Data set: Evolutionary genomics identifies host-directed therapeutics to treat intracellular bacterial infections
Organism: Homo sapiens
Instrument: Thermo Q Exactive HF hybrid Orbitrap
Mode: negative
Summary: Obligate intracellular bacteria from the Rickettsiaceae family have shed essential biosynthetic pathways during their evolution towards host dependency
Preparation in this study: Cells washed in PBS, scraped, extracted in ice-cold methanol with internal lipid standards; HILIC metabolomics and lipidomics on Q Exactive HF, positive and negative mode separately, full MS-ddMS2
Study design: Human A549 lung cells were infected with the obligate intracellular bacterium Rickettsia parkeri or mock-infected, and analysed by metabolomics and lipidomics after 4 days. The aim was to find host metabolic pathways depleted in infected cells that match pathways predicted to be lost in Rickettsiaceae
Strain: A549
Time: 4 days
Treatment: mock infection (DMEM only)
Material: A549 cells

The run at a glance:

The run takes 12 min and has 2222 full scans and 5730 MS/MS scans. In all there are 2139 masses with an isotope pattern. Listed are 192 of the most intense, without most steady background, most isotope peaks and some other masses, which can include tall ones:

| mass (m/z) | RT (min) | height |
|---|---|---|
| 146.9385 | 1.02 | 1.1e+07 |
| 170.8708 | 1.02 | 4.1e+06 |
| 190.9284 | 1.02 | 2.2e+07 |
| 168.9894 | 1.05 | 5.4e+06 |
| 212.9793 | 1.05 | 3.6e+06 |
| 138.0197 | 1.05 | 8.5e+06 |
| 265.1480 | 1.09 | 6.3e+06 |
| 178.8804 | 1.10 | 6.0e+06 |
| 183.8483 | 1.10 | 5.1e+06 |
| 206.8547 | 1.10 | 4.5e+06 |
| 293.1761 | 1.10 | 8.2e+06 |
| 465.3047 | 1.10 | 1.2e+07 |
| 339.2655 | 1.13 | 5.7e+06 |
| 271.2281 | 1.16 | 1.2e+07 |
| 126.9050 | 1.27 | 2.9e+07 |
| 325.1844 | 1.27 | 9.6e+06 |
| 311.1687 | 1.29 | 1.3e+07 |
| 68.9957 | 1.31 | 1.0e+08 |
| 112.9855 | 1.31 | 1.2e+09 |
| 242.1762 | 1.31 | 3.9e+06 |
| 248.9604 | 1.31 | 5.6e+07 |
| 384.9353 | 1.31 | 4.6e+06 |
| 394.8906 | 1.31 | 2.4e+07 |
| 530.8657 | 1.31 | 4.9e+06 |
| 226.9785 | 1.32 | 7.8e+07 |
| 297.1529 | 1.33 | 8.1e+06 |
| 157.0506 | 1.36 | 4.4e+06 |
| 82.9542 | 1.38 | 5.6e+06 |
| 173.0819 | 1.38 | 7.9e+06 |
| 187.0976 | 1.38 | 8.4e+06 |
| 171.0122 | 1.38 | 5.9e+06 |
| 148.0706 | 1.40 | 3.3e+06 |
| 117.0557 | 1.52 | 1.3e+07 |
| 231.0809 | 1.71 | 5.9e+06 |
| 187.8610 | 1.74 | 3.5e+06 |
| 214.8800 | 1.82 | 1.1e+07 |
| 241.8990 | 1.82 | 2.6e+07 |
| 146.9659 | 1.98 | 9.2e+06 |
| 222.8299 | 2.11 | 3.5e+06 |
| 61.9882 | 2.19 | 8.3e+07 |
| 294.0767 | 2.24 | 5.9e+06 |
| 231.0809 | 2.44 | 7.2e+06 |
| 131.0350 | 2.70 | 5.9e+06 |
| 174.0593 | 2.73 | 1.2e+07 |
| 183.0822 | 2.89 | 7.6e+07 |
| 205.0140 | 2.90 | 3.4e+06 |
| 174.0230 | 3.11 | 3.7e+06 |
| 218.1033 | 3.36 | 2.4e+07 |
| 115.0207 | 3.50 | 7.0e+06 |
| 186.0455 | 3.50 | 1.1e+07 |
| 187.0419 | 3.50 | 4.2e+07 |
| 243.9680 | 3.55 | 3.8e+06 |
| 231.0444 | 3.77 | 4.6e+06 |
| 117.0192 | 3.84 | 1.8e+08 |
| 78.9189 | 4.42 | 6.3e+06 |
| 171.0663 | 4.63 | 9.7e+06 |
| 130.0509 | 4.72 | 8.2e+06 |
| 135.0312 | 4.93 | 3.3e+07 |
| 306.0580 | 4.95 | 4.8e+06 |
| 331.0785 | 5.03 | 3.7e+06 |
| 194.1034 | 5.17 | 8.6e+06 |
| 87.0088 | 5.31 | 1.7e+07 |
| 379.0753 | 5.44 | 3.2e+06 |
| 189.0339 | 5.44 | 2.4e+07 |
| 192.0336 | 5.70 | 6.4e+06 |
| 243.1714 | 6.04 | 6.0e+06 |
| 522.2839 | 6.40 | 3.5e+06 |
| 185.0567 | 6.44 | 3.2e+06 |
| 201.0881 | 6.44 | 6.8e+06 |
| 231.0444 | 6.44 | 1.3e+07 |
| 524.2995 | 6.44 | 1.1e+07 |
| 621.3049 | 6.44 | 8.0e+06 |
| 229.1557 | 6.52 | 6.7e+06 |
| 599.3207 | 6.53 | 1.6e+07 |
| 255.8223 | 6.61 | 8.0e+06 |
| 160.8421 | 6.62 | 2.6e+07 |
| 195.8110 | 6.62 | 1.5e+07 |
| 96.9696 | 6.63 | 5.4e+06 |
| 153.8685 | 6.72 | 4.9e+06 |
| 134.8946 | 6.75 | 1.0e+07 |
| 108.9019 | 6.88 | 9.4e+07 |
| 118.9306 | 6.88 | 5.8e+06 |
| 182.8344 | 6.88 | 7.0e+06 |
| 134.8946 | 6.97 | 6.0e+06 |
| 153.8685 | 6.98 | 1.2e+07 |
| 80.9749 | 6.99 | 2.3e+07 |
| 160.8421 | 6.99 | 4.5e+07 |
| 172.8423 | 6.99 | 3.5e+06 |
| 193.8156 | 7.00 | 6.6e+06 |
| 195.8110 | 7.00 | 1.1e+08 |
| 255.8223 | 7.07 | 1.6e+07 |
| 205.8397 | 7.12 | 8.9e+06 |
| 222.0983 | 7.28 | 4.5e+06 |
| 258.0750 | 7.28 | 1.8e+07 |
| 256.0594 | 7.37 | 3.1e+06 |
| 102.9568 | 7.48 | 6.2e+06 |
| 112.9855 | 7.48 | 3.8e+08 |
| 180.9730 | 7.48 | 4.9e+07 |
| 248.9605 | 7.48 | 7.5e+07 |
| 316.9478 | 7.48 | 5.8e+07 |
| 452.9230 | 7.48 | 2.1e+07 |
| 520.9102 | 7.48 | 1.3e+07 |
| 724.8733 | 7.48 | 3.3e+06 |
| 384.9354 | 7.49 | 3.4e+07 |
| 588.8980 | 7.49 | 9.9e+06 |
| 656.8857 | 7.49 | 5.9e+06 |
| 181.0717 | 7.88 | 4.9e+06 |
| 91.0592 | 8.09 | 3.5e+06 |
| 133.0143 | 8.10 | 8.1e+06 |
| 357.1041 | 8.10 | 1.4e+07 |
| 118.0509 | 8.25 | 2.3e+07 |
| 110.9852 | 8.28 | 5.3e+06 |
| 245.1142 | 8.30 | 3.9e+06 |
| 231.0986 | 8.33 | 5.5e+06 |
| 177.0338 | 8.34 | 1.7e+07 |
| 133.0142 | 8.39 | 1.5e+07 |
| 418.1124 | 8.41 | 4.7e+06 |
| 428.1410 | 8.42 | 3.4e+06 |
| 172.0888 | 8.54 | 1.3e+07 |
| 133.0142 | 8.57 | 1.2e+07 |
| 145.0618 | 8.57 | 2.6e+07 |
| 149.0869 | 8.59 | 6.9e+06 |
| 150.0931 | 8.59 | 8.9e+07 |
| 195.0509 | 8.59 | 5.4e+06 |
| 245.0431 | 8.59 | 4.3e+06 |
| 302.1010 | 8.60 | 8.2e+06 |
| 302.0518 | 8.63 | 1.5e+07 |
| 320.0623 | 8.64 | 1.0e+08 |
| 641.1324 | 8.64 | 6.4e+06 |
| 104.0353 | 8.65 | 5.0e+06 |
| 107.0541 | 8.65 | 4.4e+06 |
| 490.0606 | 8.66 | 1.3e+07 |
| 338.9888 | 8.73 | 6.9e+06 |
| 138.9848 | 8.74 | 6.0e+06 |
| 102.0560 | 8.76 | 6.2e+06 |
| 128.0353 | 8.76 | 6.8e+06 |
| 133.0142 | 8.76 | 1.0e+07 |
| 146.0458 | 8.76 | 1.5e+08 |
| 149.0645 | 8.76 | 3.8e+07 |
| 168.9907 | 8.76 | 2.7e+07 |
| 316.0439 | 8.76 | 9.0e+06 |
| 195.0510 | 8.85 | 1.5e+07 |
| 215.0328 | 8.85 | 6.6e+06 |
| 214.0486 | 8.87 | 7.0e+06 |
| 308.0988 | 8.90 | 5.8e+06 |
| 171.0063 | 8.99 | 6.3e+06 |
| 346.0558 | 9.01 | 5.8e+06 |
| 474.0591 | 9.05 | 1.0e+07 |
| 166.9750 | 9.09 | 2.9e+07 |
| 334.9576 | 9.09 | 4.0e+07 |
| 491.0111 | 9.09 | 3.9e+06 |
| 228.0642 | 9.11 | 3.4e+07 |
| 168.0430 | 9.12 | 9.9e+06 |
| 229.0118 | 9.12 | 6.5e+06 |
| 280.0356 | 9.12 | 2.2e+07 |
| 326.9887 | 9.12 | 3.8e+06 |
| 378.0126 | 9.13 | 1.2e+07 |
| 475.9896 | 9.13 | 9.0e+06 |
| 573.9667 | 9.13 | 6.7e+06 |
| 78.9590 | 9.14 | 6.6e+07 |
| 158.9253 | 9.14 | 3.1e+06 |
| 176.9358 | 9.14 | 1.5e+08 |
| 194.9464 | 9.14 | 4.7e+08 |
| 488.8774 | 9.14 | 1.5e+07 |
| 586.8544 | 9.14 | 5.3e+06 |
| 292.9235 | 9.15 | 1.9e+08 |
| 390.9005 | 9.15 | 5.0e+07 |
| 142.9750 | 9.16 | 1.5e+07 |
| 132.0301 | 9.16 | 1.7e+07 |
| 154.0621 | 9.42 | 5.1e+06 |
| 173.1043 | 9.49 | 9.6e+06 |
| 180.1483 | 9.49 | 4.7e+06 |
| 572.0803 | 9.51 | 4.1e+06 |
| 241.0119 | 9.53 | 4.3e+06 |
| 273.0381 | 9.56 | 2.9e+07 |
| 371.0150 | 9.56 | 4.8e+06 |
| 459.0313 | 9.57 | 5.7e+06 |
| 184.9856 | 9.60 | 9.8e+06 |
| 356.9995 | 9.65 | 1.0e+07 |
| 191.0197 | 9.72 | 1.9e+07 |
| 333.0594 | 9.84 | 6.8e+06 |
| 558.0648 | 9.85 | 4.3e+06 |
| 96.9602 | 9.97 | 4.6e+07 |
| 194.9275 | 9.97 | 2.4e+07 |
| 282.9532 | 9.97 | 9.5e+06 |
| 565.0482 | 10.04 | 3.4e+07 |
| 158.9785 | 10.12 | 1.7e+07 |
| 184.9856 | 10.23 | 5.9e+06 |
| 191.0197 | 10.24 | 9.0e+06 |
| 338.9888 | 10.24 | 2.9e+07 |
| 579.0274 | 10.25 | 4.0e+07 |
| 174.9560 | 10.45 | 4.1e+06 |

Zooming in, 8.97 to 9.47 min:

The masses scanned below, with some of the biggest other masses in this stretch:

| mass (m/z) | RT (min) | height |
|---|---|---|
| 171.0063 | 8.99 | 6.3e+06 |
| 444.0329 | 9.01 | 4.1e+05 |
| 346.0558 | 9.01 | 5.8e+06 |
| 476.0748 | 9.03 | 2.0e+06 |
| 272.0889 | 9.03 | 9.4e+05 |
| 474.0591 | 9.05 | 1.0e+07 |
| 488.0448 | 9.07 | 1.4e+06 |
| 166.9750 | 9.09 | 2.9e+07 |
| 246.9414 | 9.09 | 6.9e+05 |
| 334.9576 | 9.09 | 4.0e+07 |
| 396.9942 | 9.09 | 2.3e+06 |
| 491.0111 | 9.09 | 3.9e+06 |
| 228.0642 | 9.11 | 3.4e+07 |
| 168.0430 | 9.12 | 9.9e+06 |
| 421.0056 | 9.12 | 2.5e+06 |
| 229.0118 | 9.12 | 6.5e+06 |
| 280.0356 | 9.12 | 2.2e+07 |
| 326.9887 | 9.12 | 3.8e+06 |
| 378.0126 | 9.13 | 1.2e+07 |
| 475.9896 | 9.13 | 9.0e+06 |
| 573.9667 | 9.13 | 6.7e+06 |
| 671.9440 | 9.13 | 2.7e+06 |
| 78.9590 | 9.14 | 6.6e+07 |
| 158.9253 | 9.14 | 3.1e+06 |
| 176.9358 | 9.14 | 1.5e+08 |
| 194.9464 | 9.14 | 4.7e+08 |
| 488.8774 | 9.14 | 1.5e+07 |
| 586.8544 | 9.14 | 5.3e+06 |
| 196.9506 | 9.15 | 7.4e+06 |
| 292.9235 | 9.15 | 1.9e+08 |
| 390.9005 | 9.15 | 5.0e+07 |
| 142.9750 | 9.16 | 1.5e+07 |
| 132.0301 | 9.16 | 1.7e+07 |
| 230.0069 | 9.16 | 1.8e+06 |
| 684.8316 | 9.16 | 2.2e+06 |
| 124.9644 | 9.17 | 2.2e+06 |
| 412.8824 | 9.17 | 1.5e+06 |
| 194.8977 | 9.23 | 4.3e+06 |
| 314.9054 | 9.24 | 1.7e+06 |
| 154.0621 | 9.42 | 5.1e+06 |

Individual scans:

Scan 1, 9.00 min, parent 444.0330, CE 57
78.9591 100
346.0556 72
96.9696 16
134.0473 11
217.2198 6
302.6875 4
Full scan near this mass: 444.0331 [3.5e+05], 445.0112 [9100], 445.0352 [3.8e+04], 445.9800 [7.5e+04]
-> Likely formula C10H17N5O11P2 ([M-H]-, ion C10H16N5O11P2-).
Chance of each structure for C10H17N5O11P2 [M-H]-: Nc1ncnc2c1NC(O)N2C1OC(COP(=O)(O)OP(=O)(O)O)C(O)C1O: 12%; NC1=NC(OP(=O)(O)O)c2ncn(C3OC(COP(=O)(O)O)C(O)C3O)c2N1 (in silico): 9%; N=C1Nc2c(ncn2C2OC(COP(=O)(O)OP(=O)(O)O)C(O)C2O)C(O)N1: 8%; something else: 71%
Peak assignments: m/z 346.0556 C10H13N5O7P-; m/z 134.0473 C5H4N5-; m/z 96.9696 H2O4P-; m/z 78.9591 O3P-

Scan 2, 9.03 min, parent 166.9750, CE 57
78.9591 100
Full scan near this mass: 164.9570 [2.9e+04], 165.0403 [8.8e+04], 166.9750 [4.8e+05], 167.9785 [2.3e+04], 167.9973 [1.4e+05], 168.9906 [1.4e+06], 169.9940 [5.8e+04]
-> Ion formula C3H4O6P-; adduct and structure open. Another ion of the same compound would help confirm this.
Peak assignments: m/z 78.9591 O3P-

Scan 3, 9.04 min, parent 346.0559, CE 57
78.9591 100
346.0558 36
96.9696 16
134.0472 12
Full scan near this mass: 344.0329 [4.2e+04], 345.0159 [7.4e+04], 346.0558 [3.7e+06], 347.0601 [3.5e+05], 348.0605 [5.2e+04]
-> Putatively adenosine 5'-monophosphate (C10H14N5O7P, [M-H]-): Nc1ncnc2c1ncn2C1OC(COP(=O)(O)O)C(O)C1O The spectrum does not separate it from 3'-AMP (Nc1ncnc2c1ncn2C1OC(CO)C(OP(=O)(O)O)C1O). Belongs to Nucleosides, nucleotides, and analogues > Purine nucleotides.
Peak assignments: m/z 346.0558 precursor; m/z 134.0472 C5H4N5-; m/z 96.9696 H2O4P-; m/z 78.9591 O3P-

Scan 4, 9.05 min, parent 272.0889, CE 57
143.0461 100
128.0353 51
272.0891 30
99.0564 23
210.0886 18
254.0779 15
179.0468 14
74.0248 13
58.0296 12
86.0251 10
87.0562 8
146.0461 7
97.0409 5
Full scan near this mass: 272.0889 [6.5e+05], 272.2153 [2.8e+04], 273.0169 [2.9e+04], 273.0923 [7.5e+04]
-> Ion formula C10H14N3O6-; adduct and structure open. Likely class: Carboxylic acids and derivatives.
Peak assignments: m/z 272.0891 precursor; m/z 254.0779 C10H12N3O5-; m/z 210.0886 C9H12N3O3-; m/z 179.0468 C8H7N2O3-; m/z 146.0461 C5H8NO4-; m/z 143.0461 C5H7N2O3-; m/z 128.0353 C5H6NO3-; m/z 99.0564 C4H7N2O-; m/z 97.0409 C4H5N2O-; m/z 87.0562 C3H7N2O-; m/z 86.0251 C3H4NO2-; m/z 74.0248 C2H4NO2-; m/z 58.0296 C2H4NO-

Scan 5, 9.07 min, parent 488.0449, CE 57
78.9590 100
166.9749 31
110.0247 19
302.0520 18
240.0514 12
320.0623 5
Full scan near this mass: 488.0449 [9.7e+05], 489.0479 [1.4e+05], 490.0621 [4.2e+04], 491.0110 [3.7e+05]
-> Ion formula probably C14H19NO16P-.
Peak assignments: m/z 320.0623 C11H14NO10-; m/z 302.0520 C11H12NO9-; m/z 240.0514 C10H10NO6-; m/z 166.9749 C3H4O6P-; m/z 110.0247 C5H4NO2-; m/z 78.9590 O3P-

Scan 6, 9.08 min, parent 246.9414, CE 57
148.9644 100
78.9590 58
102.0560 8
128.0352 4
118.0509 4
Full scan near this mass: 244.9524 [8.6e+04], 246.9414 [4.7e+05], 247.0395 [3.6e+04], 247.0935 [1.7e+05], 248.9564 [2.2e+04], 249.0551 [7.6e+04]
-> Likely formula C3H6O9P2 ([M-H]-, ion C3H5O9P2-).
Chance of each structure for C3H6O9P2 [M-H]-: 2-[hydroxy(phosphonooxy)phosphoryl]oxyprop-2-enoic acid, C=C(OP(=O)(O)OP(=O)(O)O)C(=O)O: 22%; cDPG, O=C(O)C1COP(=O)(O)OP(=O)(O)O1: 4%; something else: 74%
Peak assignments: m/z 148.9644 C3H2O5P-; m/z 78.9590 O3P-

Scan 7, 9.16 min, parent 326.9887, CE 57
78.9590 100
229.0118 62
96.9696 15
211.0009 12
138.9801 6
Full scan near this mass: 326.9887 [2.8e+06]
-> Likely formula C5H14O12P2 ([M-H]-, ion C5H13O12P2-).
Chance of each structure for C5H14O12P2 [M-H]-: O=P(O)(O)OCC(O)C(O)C(O)(O)COP(=O)(O)O: 6%; O=P(O)(O)OCC(O)C(O)C(O)C(O)OP(=O)(O)O (in silico): 5%; something else: 89%
Peak assignments: m/z 229.0118 C5H10O8P-; m/z 138.9801 C2H4O5P-; m/z 96.9696 H2O4P-; m/z 78.9590 O3P-

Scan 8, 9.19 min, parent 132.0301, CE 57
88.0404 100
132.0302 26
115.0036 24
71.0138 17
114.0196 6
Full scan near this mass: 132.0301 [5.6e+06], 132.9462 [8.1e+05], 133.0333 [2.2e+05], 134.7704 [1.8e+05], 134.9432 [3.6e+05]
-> Ion formula C4H6NO4-; adduct and structure open. Likely class: Carboxylic acids and derivatives.
Peak assignments: m/z 132.0302 precursor; m/z 115.0036 C4H3O4-; m/z 114.0196 C4H4NO3-; m/z 88.0404 C3H6NO2-; m/z 71.0138 C3H3O2-

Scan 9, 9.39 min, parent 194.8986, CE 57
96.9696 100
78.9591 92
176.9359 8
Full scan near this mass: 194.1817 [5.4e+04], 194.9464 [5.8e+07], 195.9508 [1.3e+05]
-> Likely inorganic or metal-containing ion. The spectrum may be mixed.

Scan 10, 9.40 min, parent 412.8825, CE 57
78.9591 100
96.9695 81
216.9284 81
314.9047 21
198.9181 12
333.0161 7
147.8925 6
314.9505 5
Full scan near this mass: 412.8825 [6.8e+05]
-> Likely inorganic or metal-containing ion.

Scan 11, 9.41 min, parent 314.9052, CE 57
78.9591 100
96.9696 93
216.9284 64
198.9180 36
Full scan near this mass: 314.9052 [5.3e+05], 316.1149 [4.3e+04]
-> Likely inorganic or metal-containing ion.

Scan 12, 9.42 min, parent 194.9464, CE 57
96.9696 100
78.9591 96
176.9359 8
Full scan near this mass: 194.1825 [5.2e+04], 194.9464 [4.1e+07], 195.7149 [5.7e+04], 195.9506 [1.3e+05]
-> Likely inorganic or metal-containing ion.

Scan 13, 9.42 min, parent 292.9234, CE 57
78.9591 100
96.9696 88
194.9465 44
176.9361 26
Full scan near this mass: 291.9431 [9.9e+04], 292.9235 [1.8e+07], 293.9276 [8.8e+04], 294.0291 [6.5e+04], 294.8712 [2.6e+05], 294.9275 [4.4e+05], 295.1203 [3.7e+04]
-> Likely inorganic or metal-containing ion.

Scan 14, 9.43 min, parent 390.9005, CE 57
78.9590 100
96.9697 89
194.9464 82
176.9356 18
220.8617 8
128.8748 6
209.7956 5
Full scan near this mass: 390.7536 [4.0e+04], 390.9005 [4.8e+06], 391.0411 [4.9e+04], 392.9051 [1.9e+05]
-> Likely inorganic or metal-containing ion.

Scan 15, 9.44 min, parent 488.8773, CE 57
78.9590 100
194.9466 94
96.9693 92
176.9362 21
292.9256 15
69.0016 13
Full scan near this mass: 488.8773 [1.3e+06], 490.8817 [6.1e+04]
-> Likely inorganic or metal-containing ion.

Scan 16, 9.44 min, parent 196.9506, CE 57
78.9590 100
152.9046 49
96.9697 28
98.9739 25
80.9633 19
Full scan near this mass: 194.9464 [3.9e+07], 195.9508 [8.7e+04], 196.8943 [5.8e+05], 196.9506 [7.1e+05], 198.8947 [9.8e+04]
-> Likely inorganic or metal-containing ion.

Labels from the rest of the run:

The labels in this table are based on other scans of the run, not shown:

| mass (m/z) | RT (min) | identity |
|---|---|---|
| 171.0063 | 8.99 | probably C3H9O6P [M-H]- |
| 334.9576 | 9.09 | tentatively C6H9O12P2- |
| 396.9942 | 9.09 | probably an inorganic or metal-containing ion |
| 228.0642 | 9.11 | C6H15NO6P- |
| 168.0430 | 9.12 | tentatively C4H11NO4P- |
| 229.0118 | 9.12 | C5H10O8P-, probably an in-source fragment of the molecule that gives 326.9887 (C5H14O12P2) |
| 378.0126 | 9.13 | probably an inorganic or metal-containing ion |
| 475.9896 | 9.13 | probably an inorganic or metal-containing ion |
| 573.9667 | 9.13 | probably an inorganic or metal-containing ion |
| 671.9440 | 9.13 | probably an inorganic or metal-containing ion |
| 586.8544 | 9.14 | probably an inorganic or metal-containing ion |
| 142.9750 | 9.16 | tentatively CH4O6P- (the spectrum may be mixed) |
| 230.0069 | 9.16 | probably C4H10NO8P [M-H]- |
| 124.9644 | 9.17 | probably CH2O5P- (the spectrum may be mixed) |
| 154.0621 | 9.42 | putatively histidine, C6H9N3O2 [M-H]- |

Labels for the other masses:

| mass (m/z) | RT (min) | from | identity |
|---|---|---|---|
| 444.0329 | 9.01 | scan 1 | probably C10H17N5O11P2 [M-H]- |
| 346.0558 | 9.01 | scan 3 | putatively adenosine 5'-monophosphate or an isomer, C10H14N5O7P [M-H]- |
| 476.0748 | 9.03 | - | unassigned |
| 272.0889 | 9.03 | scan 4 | C10H14N3O6- |
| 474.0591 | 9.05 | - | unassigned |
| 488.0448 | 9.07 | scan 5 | tentatively C14H19NO16P- |
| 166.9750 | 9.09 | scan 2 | probably C3H4O6P- |
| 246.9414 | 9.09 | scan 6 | probably C3H6O9P2 [M-H]- |
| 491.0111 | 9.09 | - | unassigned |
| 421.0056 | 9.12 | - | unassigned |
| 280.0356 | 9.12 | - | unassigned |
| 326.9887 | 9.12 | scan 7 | probably C5H14O12P2 [M-H]- |
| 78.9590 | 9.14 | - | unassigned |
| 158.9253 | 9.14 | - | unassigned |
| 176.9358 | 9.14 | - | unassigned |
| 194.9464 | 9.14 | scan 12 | probably an inorganic or metal-containing ion |
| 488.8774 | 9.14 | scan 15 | probably an inorganic or metal-containing ion |
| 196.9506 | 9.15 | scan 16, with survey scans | probably an isotope peak of 194.9464 |
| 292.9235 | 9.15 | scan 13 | probably an inorganic or metal-containing ion |
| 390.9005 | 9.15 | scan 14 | probably an inorganic or metal-containing ion |
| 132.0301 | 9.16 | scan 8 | C4H6NO4- |
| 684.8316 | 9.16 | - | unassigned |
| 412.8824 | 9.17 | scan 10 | probably an inorganic or metal-containing ion |
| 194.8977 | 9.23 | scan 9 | probably an inorganic or metal-containing ion |
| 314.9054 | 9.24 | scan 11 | probably an inorganic or metal-containing ion |

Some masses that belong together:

- At 9.12 min, 2 masses probably come from one molecule, C5H14O12P2: 326.9887 [M-H]- and 229.0118 fragment.